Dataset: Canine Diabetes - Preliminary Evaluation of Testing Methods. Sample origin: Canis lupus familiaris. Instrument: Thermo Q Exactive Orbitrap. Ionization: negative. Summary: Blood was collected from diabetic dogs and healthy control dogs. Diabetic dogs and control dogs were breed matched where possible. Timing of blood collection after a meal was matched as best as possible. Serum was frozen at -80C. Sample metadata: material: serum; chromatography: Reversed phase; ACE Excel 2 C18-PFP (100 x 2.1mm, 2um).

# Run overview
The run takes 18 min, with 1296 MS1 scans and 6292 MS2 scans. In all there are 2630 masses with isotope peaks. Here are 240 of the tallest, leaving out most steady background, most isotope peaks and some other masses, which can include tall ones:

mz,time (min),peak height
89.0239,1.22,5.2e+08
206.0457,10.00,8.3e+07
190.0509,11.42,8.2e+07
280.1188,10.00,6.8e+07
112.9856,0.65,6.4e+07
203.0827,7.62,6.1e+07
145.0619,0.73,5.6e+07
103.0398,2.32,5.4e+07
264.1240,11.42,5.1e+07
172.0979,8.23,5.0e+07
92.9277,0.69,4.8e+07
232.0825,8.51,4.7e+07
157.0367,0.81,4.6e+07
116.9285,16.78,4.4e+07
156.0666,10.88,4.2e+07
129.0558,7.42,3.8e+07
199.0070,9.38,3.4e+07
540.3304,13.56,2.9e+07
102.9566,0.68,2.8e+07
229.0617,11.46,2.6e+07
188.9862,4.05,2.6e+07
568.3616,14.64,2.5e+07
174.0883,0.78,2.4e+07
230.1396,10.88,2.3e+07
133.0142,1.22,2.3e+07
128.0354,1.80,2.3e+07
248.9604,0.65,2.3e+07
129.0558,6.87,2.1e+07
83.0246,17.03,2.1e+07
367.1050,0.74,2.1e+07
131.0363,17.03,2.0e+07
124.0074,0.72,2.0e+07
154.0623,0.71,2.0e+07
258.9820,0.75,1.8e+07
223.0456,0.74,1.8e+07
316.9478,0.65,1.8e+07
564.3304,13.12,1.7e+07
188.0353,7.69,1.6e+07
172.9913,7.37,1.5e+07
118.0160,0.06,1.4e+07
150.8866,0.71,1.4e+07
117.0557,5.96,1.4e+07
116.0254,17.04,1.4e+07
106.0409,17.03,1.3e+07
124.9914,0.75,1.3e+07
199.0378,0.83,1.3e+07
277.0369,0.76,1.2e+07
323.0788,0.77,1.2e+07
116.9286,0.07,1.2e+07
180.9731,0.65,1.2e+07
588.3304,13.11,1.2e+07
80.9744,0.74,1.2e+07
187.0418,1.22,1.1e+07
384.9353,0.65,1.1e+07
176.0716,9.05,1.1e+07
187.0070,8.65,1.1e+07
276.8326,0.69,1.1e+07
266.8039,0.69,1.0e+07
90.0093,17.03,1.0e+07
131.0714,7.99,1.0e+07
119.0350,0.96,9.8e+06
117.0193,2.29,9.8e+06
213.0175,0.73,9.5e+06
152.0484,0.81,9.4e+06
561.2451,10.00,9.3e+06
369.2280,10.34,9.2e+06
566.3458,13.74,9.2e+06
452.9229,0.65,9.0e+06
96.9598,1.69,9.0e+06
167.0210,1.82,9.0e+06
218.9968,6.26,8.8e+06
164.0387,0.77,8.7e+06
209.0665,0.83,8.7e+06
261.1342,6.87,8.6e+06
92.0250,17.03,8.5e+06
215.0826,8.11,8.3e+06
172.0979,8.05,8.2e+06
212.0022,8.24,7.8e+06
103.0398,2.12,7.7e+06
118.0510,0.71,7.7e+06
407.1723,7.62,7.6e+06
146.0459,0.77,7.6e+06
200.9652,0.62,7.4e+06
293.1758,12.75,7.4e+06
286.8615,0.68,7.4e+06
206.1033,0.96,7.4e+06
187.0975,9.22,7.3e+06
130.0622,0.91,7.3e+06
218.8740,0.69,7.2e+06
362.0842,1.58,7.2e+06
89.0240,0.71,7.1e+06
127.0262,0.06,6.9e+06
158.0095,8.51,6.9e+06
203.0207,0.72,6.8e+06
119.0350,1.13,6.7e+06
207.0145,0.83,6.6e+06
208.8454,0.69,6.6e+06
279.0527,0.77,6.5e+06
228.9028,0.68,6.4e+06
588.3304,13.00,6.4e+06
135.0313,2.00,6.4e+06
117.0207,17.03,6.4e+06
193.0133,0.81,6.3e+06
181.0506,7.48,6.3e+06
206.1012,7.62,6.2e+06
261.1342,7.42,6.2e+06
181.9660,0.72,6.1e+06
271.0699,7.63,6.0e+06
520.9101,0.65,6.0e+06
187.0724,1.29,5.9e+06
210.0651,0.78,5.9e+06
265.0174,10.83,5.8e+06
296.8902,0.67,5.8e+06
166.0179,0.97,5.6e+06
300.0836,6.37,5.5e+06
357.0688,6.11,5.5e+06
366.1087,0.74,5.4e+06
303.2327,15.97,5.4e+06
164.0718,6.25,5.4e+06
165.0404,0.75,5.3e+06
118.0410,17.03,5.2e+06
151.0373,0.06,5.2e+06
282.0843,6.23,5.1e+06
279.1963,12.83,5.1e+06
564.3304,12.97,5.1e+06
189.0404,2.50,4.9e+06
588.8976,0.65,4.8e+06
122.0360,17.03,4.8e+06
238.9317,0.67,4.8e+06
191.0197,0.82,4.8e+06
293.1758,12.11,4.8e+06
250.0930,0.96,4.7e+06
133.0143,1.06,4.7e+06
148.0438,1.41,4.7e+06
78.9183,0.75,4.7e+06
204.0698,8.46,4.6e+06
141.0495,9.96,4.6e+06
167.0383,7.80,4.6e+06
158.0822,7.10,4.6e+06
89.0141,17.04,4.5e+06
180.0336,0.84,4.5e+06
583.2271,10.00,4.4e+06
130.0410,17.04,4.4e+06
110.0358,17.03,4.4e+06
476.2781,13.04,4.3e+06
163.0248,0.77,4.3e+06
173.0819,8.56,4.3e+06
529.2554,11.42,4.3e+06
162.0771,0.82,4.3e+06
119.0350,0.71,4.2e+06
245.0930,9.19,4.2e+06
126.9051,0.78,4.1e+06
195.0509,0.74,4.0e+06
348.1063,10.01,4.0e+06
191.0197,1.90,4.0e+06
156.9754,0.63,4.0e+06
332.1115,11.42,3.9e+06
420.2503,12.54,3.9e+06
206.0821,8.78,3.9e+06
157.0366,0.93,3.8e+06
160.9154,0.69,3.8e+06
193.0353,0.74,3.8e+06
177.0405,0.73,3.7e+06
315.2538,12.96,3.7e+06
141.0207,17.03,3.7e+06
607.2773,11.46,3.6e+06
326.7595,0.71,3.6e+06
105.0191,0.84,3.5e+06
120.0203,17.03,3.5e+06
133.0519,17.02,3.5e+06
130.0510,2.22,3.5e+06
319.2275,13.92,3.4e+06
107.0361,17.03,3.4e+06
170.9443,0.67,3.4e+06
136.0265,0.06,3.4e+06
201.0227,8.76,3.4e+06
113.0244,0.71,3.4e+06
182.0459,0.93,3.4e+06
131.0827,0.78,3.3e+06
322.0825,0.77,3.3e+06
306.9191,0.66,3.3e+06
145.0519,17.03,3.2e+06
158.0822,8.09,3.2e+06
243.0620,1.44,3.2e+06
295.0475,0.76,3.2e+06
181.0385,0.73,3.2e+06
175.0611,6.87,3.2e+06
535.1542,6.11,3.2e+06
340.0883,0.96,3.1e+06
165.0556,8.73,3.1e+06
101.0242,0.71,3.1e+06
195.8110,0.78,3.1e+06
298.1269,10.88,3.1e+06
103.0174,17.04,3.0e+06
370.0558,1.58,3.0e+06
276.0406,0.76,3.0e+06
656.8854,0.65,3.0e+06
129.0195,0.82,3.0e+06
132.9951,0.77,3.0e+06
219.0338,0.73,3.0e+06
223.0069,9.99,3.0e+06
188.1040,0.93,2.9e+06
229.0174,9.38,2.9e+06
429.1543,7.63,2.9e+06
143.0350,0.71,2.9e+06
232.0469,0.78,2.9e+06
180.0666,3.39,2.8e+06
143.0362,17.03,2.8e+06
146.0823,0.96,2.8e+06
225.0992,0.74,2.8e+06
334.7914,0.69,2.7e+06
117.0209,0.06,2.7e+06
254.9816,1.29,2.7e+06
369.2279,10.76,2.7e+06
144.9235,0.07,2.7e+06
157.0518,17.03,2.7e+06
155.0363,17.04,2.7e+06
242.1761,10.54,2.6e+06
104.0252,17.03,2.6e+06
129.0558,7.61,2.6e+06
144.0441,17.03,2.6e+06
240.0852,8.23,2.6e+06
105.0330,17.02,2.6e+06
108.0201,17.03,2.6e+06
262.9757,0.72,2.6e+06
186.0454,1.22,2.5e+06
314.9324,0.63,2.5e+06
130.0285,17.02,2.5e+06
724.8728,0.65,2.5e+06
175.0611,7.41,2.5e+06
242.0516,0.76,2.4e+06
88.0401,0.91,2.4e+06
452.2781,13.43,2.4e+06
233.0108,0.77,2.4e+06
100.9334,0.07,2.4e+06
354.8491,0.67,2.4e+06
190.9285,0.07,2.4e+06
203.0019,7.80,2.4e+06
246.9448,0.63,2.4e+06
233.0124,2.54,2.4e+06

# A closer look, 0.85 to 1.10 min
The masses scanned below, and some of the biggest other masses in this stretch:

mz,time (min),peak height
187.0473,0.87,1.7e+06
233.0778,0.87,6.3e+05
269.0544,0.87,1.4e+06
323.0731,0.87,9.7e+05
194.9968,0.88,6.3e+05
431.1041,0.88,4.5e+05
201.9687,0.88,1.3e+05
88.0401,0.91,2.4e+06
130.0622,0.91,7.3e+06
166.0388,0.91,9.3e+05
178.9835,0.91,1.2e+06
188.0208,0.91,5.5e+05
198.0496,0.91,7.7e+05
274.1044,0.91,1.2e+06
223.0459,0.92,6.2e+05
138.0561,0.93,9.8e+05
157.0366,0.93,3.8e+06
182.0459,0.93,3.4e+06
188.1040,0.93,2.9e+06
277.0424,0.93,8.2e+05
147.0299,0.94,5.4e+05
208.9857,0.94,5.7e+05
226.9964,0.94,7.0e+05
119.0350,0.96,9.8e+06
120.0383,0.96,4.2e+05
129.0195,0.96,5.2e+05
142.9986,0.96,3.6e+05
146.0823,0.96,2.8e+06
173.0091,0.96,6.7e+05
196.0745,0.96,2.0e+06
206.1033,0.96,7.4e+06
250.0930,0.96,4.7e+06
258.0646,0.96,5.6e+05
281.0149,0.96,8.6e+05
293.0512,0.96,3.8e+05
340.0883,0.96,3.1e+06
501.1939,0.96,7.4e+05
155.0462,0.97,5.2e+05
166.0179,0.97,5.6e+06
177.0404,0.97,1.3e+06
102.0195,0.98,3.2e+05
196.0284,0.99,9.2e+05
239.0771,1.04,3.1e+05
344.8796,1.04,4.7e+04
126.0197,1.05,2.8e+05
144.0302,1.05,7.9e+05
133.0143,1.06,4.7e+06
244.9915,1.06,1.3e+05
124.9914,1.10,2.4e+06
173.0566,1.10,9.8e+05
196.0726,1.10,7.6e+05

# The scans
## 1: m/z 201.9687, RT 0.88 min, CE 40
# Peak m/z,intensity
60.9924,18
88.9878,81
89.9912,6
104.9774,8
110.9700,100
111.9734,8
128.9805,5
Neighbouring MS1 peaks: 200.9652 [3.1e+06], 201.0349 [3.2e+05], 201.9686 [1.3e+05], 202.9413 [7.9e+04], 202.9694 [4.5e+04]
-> Reads as inorganic or metal-containing ion.

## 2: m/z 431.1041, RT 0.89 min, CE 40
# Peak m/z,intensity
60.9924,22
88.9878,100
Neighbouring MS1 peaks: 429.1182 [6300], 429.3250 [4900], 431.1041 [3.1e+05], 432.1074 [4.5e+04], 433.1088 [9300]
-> Formula candidates: C14H23O15-, score 0.74. Under C14H23O15-: assigned ions: 88.9878 C2HO4-, 60.9924 CHO3-.

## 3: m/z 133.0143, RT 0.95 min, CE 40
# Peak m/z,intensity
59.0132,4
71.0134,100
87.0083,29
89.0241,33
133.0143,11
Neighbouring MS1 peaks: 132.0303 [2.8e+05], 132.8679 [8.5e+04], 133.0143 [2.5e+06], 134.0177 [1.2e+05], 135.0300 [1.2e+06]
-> Ion formula C4H5O5-; adduct and structure open.
Peak formulas, by exact mass: 59.0132 C2H3O2- (loss of C2H2O3); 71.0134 C3H3O2- (loss of CH2O3); 87.0083 C3H3O3- (loss of CH2O2); 89.0241 C3H5O3- (loss of CO2); 133.0143 precursor

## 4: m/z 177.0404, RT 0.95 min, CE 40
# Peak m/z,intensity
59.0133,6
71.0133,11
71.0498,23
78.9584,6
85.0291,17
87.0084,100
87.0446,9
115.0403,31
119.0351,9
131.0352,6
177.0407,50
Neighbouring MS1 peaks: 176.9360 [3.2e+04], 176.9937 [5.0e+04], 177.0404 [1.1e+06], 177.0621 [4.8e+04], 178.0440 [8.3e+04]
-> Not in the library, but it fragments like Citramalic acid (CC(O)(CC(=O)O)C(=O)O) offset by +30.0106 = +CH2O. So [M-H]- of C6H10O6. The link is tentative.
Peak formulas, by exact mass: 59.0133 C2H3O2-; 71.0133 C3H3O2-; 71.0498 C4H7O-; 85.0291 C4H5O2- (loss of C2H4O4); 87.0084 C3H3O3- (loss of C3H6O3); 87.0446 C4H7O2- (loss of C2H2O4); 115.0403 C5H7O3- (loss of CH2O3); 177.0407 precursor

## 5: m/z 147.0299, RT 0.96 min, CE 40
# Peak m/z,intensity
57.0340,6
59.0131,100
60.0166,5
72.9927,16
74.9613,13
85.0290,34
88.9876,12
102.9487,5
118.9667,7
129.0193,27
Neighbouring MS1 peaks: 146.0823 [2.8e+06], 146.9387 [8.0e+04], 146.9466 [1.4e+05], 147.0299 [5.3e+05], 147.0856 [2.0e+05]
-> Ion formula C5H7O5-; adduct and structure open.
Peak formulas, by exact mass: 57.0340 C3H5O- (loss of C2H2O4); 59.0131 C2H3O2- (loss of C3H4O3); 72.9927 C2HO3- (loss of C3H6O2); 85.0290 C4H5O2- (loss of CH2O3); 88.9876 C2HO4- (loss of C3H6O); 129.0193 C5H5O4- (loss of H2O)

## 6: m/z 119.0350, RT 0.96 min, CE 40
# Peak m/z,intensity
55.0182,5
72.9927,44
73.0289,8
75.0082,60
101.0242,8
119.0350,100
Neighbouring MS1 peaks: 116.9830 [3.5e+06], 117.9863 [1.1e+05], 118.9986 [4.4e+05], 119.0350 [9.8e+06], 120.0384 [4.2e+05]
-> Ion formula C4H7O4-; adduct and structure open. Class: Organooxygen compounds.
Peak formulas, by exact mass: 55.0182 C3H3O- (loss of CH2O2 + H2O); 72.9927 C2HO3- (loss of C2H6O); 73.0289 C3H5O2- (loss of CH2O2); 75.0082 C2H3O3- (loss of C2H4O); 101.0242 C4H5O3- (loss of H2O); 119.0350 precursor

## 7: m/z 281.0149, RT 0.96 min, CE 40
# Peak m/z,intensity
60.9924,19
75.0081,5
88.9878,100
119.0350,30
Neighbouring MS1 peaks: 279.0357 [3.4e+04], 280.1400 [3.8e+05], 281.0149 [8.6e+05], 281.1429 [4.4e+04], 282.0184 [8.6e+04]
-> Level 4: C8H10O11 | [M-H]-.
Peak formulas, by exact mass: 60.9924 CHO3-; 75.0081 C2H3O3-; 88.9878 C2HO4-; 119.0350 C4H7O4-

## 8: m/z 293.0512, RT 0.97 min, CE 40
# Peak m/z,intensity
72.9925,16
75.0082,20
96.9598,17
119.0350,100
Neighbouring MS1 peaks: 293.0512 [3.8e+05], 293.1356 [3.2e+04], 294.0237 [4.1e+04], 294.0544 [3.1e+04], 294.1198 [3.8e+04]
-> Likely formula C10H14O10 ([M-H]-, ion C10H13O10-).
Structure candidates for C10H14O10 [M-H]-, most likely first: 0.11 CC(O)C(O)C(=O)OC(=O)C(=O)OC(=O)C(O)C(C)O (in silico); 0.08 O=C(CO)OCC(=O)OCC(=O)OCC(=O)OCCO; 0.05 O=C(CO)OC(=O)COCCOCC(=O)OC(=O)CO; 0.04 O=C(CO)OCCOC(=O)COC(=O)COC(=O)CO; 0.72 something else
Peak formulas, by exact mass: 72.9925 C2HO3-; 75.0082 C2H3O3-; 119.0350 C4H7O4-

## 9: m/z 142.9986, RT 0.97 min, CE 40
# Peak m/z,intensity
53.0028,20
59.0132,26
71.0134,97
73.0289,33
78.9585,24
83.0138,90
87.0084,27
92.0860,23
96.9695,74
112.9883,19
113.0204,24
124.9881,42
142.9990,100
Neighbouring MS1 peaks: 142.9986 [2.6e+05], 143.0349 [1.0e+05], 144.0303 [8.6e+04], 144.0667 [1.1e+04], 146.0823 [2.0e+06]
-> Likely formula C5H4O5 ([M-H]-, ion C5H3O5-).
Structure candidates for C5H4O5 [M-H]-, most likely first: 0.05 2,4,5-trihydroxycyclopent-4-ene-1,3-dione, O=C1C(O)=C(O)C(=O)C1O; 0.04 2-hydroperoxy-5-hydroxypyran-4-one, O=c1cc(OO)occ1O; 0.04 O=c1c(O)coc(O)c1O (in silico); 0.03 O=Cc1oc(O)c(O)c1O (in silico); 0.84 something else
Peak formulas, by exact mass: 53.0028 C3HO- (loss of C2H2O4); 59.0132 C2H3O2- (loss of C3O3); 71.0134 C3H3O2- (loss of C2O3); 87.0084 C3H3O3- (loss of C2O2); 112.9883 C4HO4- (loss of CH2O); 142.9990 precursor

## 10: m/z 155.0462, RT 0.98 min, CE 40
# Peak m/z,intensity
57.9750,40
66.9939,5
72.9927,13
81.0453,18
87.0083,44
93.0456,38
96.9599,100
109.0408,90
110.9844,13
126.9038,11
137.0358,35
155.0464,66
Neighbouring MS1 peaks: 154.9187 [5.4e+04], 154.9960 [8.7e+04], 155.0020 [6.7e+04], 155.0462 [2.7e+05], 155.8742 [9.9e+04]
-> Tentative composition C6H7N2O3-. This ion alone may not settle the call.
Peak formulas, by exact mass: 72.9927 C2HO3- (loss of C4H6N2); 81.0453 C4H5N2- (loss of C2H2O3); 87.0083 C3H3O3- (loss of C3H4N2); 93.0456 C5H5N2- (loss of CH2O3); 109.0408 C5H5N2O- (loss of CH2O2); 137.0358 C6H5N2O2- (loss of H2O); 155.0464 precursor

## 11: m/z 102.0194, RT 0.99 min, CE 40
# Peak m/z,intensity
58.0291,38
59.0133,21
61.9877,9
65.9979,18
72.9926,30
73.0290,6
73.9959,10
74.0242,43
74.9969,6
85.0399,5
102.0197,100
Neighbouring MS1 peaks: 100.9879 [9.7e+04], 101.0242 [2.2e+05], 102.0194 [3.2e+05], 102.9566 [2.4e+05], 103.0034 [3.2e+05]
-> Ion formula C3H4NO3-; adduct and structure open. Class: Carboxylic acids and derivatives.
Peak formulas, by exact mass: 58.0291 C2H4NO- (loss of CO2); 59.0133 C2H3O2- (loss of HNCO); 65.9979 C3NO- (loss of 2 H2O); 72.9926 C2HO3- (loss of CH3N); 74.0242 C2H4NO2- (loss of CO); 102.0197 precursor

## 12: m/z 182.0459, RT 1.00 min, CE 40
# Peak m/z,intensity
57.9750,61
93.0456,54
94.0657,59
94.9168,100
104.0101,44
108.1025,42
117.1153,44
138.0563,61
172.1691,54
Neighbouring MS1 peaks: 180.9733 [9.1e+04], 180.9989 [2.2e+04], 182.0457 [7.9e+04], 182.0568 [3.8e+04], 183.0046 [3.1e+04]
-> Likely formula C8H9NO4 ([M-H]-, ion C8H8NO4-). Much of the strong signal is not assigned to this ion.

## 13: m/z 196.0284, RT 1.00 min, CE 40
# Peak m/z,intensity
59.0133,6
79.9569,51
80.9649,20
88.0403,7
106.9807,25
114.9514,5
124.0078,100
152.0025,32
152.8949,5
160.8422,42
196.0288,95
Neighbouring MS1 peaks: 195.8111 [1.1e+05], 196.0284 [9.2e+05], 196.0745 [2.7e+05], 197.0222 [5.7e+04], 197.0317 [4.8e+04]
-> Likely formula C5H11NO5S ([M-H]-, ion C5H10NO5S-). Class: Organic sulfonic acids and derivatives.
Structure candidates for C5H11NO5S [M-H]-, most likely first: 0.23 2-(2-hydroxypropanoylamino)ethanesulfonic acid, CC(O)C(=O)NCCS(=O)(=O)O (in silico); 0.77 something else
Peak formulas, by exact mass: 59.0133 C2H3O2-; 80.9649 HO3S-; 88.0403 C3H6NO2-; 106.9807 C2H3O3S- (loss of C3H7NO2); 124.0078 C2H6NO3S- (loss of C3H4O2); 152.0025 C3H6NO4S- (loss of C2H4O); 196.0288 precursor

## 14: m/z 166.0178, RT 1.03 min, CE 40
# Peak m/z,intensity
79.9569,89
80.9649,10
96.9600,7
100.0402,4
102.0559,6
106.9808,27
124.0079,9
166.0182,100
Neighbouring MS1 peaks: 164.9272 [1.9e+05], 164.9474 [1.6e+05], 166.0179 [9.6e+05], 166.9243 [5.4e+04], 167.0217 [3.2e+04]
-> [M-H]- of C4H9NO4S; best candidate, uncertain: N-Acetyltaurine, CC(=O)NCCS(=O)(=O)O. Class: Organic sulfonic acids and derivatives.
Structure candidates for C4H9NO4S [M-H]-, most likely first: 0.70 N-Acetyltaurine, CC(=O)NCCS(=O)(=O)O; 0.30 something else
Peak formulas, by exact mass: 80.9649 HO3S- (loss of C4H7NO); 96.9600 HO4S- (loss of C4H7N); 100.0402 C4H6NO2- (loss of H2O2S); 102.0559 C4H8NO2- (loss of O2S); 106.9808 C2H3O3S- (loss of C2H5NO); 124.0079 C2H6NO3S- (loss of C2H2O); 166.0182 precursor

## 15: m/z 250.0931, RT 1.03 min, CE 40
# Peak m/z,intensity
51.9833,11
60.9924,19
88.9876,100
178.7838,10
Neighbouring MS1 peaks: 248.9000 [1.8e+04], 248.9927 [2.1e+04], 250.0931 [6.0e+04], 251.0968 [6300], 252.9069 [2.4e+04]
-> Ion formula C9H16NO7-; adduct and structure open.
Structure candidates for C8H15NO5 [M+HCOO]-, most likely first: 0.11 2-(Acetylamino)-2,6-Dideoxy-Alpha-Galactopyranose, CC(=O)NC1C(O)OC(C)C(O)C1O; 0.89 something else
Peak formulas, by exact mass: 60.9924 CHO3-; 88.9876 C2HO4-

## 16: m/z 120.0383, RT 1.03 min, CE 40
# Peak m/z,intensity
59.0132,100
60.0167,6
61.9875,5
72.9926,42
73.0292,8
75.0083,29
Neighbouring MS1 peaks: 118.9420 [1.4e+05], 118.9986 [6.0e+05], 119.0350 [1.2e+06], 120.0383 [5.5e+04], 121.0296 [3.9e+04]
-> [M-H]- of C4H8O4; a weak lead is 4-Deoxythreonic acid, CC(O)C(O)C(=O)O or something close to it. Class: Organooxygen compounds. The selected precursor is its M+1 isotope peak.

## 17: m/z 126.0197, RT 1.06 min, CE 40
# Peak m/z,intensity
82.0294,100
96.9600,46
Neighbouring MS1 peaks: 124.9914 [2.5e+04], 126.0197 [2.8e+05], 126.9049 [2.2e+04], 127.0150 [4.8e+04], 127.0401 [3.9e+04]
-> Likely formula C5H5NO3 ([M-H]-, ion C5H4NO3-).
Peak formulas, by exact mass: 82.0294 C4H4NO- (loss of CO2)

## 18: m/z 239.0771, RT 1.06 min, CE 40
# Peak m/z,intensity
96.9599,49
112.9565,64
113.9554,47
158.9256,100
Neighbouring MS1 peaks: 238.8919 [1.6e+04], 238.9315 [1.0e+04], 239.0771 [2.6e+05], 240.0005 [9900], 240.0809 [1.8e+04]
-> Tentative composition C8H15O8-. Much of the strong signal is not assigned to this ion.

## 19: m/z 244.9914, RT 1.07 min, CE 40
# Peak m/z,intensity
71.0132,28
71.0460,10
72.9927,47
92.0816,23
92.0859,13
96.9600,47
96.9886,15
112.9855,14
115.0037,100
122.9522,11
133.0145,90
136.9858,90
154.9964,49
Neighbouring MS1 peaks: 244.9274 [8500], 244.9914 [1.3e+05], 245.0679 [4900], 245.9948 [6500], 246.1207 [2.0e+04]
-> Unassigned.

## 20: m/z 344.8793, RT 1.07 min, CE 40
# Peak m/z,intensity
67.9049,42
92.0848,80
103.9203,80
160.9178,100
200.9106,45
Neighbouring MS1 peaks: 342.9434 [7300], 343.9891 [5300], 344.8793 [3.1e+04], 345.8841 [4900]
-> Reads as inorganic or metal-containing ion.

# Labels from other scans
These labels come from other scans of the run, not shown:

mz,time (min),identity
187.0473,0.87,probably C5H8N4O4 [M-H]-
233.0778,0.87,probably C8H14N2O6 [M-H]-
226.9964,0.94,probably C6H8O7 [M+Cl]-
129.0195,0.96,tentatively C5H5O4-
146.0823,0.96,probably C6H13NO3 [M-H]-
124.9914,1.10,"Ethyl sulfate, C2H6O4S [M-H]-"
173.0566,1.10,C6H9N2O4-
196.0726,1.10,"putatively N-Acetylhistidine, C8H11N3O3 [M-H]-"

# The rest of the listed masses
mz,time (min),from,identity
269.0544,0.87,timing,probably [M+Cl]- of the molecule that gives 233.0778 (C8H14N2O6)
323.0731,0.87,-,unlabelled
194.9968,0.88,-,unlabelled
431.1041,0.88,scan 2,unlabelled
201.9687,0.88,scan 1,probably an inorganic or metal-containing ion
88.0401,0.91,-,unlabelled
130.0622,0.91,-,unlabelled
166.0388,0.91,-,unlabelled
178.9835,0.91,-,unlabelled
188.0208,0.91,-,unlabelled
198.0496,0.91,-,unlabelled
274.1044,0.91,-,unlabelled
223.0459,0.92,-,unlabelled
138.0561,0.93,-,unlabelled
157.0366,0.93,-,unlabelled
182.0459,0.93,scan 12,probably C8H9NO4 [M-H]- (the spectrum may be mixed)
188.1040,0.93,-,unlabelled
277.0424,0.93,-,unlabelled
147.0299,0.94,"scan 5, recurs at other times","C5H7O5- (perhaps background, or a peak's tail)"
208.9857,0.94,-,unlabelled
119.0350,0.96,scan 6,C4H7O4-
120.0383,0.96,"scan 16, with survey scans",probably an isotope peak of 119.0350
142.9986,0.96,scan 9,probably C5H4O5 [M-H]-
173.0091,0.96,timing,probably [M-H-H2O]- of the molecule that gives 226.9964 (C6H8O7)
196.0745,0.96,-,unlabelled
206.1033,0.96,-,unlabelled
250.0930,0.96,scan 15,C9H16NO7-
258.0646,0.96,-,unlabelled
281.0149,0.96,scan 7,probably C8H10O11 [M-H]-
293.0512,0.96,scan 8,probably C10H14O10 [M-H]-
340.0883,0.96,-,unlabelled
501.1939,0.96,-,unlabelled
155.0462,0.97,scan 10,tentatively C6H7N2O3-
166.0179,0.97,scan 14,"tentatively N-Acetyltaurine, C4H9NO4S [M-H]-"
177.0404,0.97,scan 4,probably C6H10O6 [M-H]-
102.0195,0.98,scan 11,C3H4NO3-
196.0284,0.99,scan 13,probably C5H11NO5S [M-H]-
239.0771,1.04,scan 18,tentatively C8H15O8- (the spectrum may be mixed)
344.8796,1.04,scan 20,probably an inorganic or metal-containing ion
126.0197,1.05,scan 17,probably C5H5NO3 [M-H]-
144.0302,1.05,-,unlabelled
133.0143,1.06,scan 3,C4H5O5-
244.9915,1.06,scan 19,unlabelled

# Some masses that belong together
- At 0.87 min, 2 masses probably come from one molecule, C8H14N2O6: 233.0778 [M-H]- and 269.0544 [M+Cl]-.
- At 0.94 min, 2 masses probably come from one molecule, C6H8O7: 226.9964 [M+Cl]- and 173.0091 [M-H-H2O]-.